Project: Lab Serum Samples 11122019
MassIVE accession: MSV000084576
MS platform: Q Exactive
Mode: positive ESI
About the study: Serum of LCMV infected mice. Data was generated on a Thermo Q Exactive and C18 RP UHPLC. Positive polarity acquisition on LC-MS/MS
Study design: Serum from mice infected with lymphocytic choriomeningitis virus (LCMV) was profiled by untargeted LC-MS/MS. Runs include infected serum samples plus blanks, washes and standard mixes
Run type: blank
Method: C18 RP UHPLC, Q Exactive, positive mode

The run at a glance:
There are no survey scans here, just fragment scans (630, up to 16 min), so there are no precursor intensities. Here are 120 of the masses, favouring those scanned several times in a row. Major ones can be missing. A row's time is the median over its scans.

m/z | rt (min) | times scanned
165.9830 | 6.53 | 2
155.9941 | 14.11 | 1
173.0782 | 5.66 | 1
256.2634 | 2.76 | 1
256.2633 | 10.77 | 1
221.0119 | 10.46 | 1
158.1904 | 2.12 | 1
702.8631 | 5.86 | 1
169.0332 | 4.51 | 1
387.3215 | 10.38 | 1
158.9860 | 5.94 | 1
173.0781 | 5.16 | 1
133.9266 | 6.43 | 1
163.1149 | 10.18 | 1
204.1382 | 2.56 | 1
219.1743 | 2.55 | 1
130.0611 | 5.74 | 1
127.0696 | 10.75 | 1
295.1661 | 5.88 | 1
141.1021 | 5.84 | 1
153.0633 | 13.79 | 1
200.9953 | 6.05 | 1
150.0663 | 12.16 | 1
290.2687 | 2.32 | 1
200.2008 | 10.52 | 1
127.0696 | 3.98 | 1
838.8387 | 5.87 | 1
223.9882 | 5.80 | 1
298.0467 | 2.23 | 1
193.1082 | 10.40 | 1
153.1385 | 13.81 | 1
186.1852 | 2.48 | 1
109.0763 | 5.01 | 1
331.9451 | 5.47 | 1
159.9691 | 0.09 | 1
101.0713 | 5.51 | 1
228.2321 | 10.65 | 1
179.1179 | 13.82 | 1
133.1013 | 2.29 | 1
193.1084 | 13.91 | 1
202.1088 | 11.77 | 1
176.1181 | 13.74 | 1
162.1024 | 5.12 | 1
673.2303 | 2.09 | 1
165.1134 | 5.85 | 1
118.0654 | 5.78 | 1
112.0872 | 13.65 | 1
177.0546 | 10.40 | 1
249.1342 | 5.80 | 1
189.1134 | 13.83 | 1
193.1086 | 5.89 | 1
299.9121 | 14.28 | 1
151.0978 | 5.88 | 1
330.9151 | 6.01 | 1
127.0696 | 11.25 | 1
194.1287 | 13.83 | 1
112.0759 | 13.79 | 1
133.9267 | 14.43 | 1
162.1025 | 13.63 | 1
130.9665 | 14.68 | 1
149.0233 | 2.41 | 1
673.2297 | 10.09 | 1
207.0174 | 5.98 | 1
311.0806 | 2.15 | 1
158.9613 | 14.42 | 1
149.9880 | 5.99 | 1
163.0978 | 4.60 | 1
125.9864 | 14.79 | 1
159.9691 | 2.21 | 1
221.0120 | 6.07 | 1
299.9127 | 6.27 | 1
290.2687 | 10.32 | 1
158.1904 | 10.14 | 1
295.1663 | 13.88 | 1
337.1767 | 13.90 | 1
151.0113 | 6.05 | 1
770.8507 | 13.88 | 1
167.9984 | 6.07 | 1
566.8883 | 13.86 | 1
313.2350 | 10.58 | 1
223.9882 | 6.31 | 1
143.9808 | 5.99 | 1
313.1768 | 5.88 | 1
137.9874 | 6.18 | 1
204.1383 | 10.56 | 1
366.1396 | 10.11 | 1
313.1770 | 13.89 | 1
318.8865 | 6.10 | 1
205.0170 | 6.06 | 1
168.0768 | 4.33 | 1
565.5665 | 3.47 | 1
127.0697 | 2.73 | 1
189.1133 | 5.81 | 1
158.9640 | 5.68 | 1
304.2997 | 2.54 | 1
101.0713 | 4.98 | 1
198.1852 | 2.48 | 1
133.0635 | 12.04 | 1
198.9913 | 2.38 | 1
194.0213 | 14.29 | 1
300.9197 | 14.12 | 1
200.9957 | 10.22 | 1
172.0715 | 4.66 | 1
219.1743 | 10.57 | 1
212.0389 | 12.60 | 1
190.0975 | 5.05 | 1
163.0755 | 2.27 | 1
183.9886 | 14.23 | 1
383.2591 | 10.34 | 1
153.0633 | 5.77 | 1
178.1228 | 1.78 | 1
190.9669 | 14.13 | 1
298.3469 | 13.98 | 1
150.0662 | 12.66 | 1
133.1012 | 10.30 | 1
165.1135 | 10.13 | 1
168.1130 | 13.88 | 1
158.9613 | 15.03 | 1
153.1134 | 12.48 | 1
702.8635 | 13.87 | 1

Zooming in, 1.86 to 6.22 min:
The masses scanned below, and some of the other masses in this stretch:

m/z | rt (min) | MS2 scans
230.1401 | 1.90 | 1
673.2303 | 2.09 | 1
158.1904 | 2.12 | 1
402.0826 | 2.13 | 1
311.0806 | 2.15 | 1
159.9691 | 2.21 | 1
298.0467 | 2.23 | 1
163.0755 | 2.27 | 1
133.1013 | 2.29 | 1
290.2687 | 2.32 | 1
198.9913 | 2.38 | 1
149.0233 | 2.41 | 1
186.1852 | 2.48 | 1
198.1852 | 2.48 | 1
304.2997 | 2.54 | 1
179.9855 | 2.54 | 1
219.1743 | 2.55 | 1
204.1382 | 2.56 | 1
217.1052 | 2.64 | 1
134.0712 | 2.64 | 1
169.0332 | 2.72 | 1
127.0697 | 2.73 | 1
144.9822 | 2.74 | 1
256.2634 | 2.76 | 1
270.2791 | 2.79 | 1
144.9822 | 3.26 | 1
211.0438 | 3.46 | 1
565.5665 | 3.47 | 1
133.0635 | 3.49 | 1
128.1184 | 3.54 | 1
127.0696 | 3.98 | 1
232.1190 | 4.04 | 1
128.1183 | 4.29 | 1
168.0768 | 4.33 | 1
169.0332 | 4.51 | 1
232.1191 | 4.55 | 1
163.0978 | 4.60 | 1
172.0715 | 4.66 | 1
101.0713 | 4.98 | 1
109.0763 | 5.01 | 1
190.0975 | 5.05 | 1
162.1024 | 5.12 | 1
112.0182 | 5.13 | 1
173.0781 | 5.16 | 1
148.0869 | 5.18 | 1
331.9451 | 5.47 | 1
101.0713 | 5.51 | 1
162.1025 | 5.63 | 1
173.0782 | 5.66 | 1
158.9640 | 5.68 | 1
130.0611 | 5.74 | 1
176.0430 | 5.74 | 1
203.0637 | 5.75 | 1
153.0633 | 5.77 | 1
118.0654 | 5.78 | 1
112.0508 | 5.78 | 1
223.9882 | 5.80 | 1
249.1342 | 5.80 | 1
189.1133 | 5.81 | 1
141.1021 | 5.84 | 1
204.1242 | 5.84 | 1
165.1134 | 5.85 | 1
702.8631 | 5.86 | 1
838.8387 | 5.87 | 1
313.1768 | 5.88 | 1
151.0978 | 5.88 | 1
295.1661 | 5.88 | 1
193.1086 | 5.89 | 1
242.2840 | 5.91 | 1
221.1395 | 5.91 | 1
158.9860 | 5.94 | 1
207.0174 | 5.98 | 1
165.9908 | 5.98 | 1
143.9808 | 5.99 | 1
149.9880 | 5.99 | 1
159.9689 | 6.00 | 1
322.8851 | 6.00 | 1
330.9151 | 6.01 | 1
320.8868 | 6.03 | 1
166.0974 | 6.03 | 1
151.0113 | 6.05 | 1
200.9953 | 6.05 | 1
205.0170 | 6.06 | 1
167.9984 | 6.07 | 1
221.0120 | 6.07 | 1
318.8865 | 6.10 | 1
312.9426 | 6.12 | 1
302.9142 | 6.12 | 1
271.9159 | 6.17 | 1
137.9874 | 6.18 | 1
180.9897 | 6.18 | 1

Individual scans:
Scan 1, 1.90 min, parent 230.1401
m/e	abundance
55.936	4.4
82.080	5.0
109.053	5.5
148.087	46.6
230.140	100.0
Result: Likely formula C12H15N5 ([M+H]+, ion C12H16N5+).
Peak assignments:
148.087 = C8H10N3+ (C4H6N2 lost)
230.140 = precursor

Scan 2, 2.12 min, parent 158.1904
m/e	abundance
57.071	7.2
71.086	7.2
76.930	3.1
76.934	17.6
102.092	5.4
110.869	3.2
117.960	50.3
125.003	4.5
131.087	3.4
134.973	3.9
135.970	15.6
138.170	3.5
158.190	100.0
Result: Best ion formula, uncertain: C10H24N+.

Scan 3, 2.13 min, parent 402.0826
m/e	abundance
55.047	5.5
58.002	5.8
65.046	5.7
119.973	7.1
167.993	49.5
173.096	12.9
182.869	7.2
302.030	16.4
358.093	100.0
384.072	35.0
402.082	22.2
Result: Precursor loses H2O to 384.072, CO2 to 358.093. Formula candidates: C19H16NO9+, score 0.59. If C19H16NO9+: peaks explained: 384.072 C19H14NO8+, 358.093 C18H16NO7+, 302.030 C14H8NO7+. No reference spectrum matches.

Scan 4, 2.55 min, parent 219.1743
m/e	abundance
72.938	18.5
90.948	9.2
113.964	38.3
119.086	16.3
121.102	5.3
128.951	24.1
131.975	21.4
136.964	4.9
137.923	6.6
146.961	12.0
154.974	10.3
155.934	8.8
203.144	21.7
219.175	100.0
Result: Likely inorganic or metal-containing ion.

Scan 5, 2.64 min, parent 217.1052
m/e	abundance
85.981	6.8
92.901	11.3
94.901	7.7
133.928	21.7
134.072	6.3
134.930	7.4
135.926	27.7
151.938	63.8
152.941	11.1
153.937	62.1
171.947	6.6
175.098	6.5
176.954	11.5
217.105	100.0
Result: Likely inorganic or metal-containing ion.

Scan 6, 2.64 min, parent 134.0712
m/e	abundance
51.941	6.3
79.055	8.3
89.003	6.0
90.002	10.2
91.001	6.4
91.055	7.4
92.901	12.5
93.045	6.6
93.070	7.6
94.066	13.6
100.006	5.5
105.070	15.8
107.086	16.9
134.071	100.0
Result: The ion is C7H8N3+. This ion alone may not settle the call.

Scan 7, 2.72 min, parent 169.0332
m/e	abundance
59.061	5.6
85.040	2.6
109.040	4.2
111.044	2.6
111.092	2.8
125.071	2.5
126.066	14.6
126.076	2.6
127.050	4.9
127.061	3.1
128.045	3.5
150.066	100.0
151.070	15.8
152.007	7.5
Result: Best ion formula, uncertain: C3H6N4NaO3+. This spectrum alone may not be enough to confirm it. Much of the strong signal is not assigned to this ion.

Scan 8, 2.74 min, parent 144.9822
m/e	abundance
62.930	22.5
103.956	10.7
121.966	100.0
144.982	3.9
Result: Likely inorganic or metal-containing ion.

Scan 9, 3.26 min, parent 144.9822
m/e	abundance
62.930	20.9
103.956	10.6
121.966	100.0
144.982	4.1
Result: Likely inorganic or metal-containing ion.

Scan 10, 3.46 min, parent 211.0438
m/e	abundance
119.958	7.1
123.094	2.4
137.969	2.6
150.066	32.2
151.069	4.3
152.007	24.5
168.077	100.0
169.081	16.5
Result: Formula: undetermined. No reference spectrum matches.

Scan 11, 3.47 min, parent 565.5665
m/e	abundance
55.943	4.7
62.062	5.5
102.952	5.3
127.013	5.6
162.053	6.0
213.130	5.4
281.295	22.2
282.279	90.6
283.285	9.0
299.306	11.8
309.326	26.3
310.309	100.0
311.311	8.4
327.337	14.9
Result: Best ion formula, uncertain: C36H73N2O2+. This spectrum alone may not be enough to confirm it.
Structure candidates for C36H72N2O2 [M+H]+, most likely first:
0.11 N-[2-(hexadecanoylamino)ethyl]octadecanamide, CCCCCCCCCCCCCCCCCC(=O)NCCNC(=O)CCCCCCCCCCCCCCC
0.05 CCCCCCCCCCCCCCCC(=O)NCCN(CC)C(=O)CCCCCCCCCCCCCCC (in silico)
0.84 other
Peak assignments:
281.295 = C18H37N2+
282.279 = C18H36NO+
299.306 = C18H39N2O+
309.326 = C20H41N2+
327.337 = C20H43N2O+

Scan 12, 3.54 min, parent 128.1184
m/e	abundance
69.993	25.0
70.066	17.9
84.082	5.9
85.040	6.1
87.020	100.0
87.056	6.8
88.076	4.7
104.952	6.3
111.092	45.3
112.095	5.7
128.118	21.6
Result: Best ion formula, uncertain: C6H14N3+.

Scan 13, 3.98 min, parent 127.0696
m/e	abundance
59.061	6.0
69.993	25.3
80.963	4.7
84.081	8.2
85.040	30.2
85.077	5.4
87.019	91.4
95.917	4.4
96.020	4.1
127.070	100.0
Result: Formula: undetermined. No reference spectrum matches.

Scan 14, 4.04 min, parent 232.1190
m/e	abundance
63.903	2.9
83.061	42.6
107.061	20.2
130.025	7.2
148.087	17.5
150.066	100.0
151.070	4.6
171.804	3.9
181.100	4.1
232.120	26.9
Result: Likely formula C11H13N5O ([M+H]+, ion C11H14N5O+). This scan alone may not settle the call.
Peak assignments:
83.061 = C4H7N2+
107.061 = C6H7N2+
148.087 = C8H10N3+ (C3H4N2O lost)
150.066 = C7H8N3O+ (C4H6N2 lost)
232.120 = precursor

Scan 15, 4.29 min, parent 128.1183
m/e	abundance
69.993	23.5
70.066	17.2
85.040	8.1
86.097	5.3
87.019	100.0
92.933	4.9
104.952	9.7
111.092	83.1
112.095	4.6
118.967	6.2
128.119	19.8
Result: Best ion formula, uncertain: C6H14N3+.

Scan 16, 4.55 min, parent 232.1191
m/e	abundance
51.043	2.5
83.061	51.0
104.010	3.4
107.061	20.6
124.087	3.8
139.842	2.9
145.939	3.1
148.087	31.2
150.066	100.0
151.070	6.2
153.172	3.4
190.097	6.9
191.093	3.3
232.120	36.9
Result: Likely formula C11H13N5O ([M+H]+, ion C11H14N5O+). This scan alone may not settle the call.
Peak assignments:
83.061 = C4H7N2+
107.061 = C6H7N2+
148.087 = C8H10N3+ (C3H4N2O lost)
150.066 = C7H8N3O+ (C4H6N2 lost)
190.097 = C10H12N3O+ (CH2N2 lost)
232.120 = precursor

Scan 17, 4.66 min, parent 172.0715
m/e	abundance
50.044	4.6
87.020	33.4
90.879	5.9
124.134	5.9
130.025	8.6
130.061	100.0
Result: Likely formula C6H9N3O3 ([M+H]+, ion C6H10N3O3+).
Peak assignments:
87.020 = C2H3N2O2+ (C4H7NO lost)
130.025 = C3H4N3O3+ (C3H6 lost)
130.061 = C4H8N3O2+ (C2H2O lost)

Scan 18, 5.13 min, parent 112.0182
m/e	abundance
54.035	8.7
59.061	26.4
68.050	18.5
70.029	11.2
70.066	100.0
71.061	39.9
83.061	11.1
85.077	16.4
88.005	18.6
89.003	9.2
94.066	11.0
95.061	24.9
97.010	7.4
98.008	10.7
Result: Formula: undetermined. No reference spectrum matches.

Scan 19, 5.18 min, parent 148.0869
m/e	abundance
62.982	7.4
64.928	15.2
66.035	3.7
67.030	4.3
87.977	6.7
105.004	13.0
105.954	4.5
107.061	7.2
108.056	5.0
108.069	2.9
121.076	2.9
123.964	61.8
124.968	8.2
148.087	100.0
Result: Best ion formula, uncertain: C8H10N3+.

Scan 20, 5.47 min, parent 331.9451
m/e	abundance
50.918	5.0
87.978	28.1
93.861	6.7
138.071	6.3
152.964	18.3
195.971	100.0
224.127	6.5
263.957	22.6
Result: Likely inorganic or metal-containing ion.

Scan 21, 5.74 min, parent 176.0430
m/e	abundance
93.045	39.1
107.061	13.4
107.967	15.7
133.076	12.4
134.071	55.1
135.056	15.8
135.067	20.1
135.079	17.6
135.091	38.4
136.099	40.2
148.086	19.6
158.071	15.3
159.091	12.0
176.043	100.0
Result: Small ions: 107.061 C6H7N2+, 93.045 C5H5N2+. Formula: undetermined. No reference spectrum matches.

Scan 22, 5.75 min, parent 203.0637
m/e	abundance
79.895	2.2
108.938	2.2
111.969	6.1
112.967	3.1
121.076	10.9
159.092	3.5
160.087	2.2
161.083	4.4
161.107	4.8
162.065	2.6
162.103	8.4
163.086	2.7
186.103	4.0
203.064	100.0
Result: Formula: undetermined. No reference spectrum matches.

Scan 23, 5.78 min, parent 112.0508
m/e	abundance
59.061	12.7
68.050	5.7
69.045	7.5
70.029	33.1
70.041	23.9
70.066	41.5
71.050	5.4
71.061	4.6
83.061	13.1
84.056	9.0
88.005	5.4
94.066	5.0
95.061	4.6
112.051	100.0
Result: Likely formula C4H5N3O ([M+H]+, ion C4H6N3O+).

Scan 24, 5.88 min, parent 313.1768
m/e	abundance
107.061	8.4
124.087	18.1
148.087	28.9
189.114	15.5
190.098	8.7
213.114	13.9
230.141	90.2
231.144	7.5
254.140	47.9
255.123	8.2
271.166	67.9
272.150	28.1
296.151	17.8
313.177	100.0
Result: Best ion formula, uncertain: C16H21N6O+. This ion alone may not settle the call.
Peak assignments:
107.061 = C6H7N2+
124.087 = C6H10N3+
148.087 = C8H10N3+
189.114 = C10H13N4+
190.098 = C10H12N3O+
213.114 = C12H13N4+
230.141 = C12H16N5+ (C4H5NO lost)
254.140 = C14H16N5+ (C2H5NO lost)
296.151 = C16H18N5O+ (NH3 lost)
313.177 = precursor

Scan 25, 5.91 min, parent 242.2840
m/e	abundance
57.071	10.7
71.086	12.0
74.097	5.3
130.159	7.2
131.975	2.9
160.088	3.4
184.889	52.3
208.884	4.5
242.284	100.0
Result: The ion is C16H36N+.

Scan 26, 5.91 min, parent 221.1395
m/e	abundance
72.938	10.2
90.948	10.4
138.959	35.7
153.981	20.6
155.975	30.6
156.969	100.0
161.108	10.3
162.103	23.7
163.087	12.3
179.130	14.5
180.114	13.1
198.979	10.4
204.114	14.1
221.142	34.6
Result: Precursor loses NH3 to 204.114, C2H2O to 179.130. Small ions: 163.087 C9H11N2O+, 162.103 C9H12N3+. Formula: undetermined. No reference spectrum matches.

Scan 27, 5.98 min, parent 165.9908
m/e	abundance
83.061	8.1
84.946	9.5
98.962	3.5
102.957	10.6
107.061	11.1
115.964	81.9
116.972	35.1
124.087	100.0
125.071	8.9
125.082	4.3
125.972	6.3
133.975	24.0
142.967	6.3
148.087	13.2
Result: Likely inorganic or metal-containing ion.

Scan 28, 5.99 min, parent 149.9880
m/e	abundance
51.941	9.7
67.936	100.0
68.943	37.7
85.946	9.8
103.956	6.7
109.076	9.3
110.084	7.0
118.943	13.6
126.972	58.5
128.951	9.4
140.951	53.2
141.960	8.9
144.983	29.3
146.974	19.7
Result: Likely inorganic or metal-containing ion.

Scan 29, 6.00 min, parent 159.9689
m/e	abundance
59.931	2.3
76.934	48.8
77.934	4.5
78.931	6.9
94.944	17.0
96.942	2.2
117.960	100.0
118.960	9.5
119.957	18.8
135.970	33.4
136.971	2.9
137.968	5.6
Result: Likely inorganic or metal-containing ion.

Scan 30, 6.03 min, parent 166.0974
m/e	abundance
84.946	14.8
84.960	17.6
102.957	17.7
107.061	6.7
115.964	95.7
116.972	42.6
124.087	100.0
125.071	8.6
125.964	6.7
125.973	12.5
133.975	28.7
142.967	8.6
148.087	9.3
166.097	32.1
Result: The ion is C8H12N3O+. This scan alone may not settle the call. Much of the strong signal is not assigned to this ion.

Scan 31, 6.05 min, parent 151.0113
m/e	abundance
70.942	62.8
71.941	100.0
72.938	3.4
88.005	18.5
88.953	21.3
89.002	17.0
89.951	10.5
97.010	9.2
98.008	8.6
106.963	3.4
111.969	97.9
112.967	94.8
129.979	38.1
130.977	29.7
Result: Likely inorganic or metal-containing ion.

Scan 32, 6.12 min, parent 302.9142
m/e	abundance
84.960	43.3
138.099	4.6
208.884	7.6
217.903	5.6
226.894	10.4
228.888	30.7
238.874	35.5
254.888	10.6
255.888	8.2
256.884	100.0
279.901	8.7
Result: Likely inorganic or metal-containing ion.

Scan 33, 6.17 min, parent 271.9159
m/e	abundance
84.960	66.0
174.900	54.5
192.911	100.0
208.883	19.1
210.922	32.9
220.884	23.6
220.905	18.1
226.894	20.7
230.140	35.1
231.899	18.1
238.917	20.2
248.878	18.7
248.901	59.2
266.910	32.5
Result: Likely inorganic or metal-containing ion.

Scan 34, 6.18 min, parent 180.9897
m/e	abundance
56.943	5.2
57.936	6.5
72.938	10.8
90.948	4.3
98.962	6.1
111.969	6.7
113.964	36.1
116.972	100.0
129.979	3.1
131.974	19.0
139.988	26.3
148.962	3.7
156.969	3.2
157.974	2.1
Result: Likely inorganic or metal-containing ion.

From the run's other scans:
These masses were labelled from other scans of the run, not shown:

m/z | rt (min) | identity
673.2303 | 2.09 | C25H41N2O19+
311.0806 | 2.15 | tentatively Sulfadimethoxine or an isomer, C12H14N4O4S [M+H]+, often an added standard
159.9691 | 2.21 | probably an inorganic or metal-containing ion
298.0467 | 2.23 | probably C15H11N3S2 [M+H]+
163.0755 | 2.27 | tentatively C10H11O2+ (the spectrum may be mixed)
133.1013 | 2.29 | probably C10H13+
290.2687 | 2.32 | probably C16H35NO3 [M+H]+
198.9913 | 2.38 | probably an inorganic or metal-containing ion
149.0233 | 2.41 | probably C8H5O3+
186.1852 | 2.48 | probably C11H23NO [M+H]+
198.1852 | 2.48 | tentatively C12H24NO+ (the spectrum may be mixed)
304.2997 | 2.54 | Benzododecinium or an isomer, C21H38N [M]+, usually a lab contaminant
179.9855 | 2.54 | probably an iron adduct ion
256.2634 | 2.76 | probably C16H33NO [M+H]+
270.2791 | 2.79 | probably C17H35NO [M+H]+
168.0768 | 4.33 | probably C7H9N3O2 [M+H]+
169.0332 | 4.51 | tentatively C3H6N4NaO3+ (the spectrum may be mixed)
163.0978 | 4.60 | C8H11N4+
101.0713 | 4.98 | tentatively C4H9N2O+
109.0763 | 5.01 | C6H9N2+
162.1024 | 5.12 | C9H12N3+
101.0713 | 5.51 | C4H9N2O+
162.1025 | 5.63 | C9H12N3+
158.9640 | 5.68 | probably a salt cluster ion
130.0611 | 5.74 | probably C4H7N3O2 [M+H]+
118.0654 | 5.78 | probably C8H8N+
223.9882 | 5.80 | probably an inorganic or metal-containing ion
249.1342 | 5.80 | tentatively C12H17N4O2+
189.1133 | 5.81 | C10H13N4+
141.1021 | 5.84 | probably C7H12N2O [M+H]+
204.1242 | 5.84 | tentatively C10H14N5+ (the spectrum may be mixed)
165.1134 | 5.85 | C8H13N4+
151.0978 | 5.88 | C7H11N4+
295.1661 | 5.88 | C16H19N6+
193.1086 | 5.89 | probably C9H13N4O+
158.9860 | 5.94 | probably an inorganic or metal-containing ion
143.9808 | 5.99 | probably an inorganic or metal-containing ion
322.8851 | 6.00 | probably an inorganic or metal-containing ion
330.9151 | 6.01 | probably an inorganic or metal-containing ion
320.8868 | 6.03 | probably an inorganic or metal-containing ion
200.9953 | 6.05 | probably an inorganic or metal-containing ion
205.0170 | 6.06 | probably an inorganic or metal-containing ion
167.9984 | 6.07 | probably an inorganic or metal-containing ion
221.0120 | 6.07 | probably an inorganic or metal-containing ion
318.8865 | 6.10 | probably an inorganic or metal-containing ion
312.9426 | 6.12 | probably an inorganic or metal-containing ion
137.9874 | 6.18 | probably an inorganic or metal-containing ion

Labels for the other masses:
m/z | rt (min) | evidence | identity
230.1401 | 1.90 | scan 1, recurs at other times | probably C12H15N5 [M+H]+ (perhaps background, or a peak's tail)
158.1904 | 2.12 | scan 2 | tentatively C10H24N+
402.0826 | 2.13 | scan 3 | unknown
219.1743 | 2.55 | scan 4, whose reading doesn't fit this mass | unknown
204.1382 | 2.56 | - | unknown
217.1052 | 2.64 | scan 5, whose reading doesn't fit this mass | unknown
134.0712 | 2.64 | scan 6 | probably C7H8N3+
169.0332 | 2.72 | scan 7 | tentatively C3H6N4NaO3+ (the spectrum may be mixed)
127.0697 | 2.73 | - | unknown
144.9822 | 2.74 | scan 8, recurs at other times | probably an inorganic or metal-containing ion (perhaps background, or a peak's tail)
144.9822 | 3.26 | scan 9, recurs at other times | probably an inorganic or metal-containing ion (perhaps background, or a peak's tail)
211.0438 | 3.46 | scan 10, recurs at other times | unknown (perhaps background, or a peak's tail)
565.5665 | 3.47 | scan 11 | tentatively C36H73N2O2+
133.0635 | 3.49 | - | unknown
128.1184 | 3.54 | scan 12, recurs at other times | tentatively C6H14N3+ (perhaps background, or a peak's tail)
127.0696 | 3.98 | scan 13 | unknown
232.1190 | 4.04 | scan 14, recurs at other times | probably C11H13N5O [M+H]+ (perhaps background, or a peak's tail)
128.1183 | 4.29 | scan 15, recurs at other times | tentatively C6H14N3+ (perhaps background, or a peak's tail)
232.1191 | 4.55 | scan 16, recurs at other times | probably C11H13N5O [M+H]+ (perhaps background, or a peak's tail)
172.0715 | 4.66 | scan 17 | probably C6H9N3O3 [M+H]+
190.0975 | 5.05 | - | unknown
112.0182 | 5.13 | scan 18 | unknown
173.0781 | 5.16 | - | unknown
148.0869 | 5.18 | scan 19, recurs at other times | tentatively C8H10N3+ (perhaps background, or a peak's tail)
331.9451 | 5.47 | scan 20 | probably an inorganic or metal-containing ion
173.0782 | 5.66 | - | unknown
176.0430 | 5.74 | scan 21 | unknown
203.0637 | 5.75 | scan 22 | unknown
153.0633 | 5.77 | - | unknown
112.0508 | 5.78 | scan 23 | probably C4H5N3O [M+H]+
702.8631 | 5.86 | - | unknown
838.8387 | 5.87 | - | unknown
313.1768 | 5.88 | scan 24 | tentatively C16H21N6O+
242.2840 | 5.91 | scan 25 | probably C16H36N+
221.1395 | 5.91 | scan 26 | unknown
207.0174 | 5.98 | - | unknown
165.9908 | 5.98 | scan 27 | probably an inorganic or metal-containing ion
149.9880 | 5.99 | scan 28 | probably an inorganic or metal-containing ion
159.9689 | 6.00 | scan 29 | probably an inorganic or metal-containing ion
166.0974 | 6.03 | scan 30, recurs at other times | probably C8H12N3O+ (the spectrum may be mixed) (perhaps background, or a peak's tail)
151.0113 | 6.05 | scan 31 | probably an inorganic or metal-containing ion
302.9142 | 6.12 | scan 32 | probably an inorganic or metal-containing ion
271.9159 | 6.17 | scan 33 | probably an inorganic or metal-containing ion
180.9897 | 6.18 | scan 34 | probably an inorganic or metal-containing ion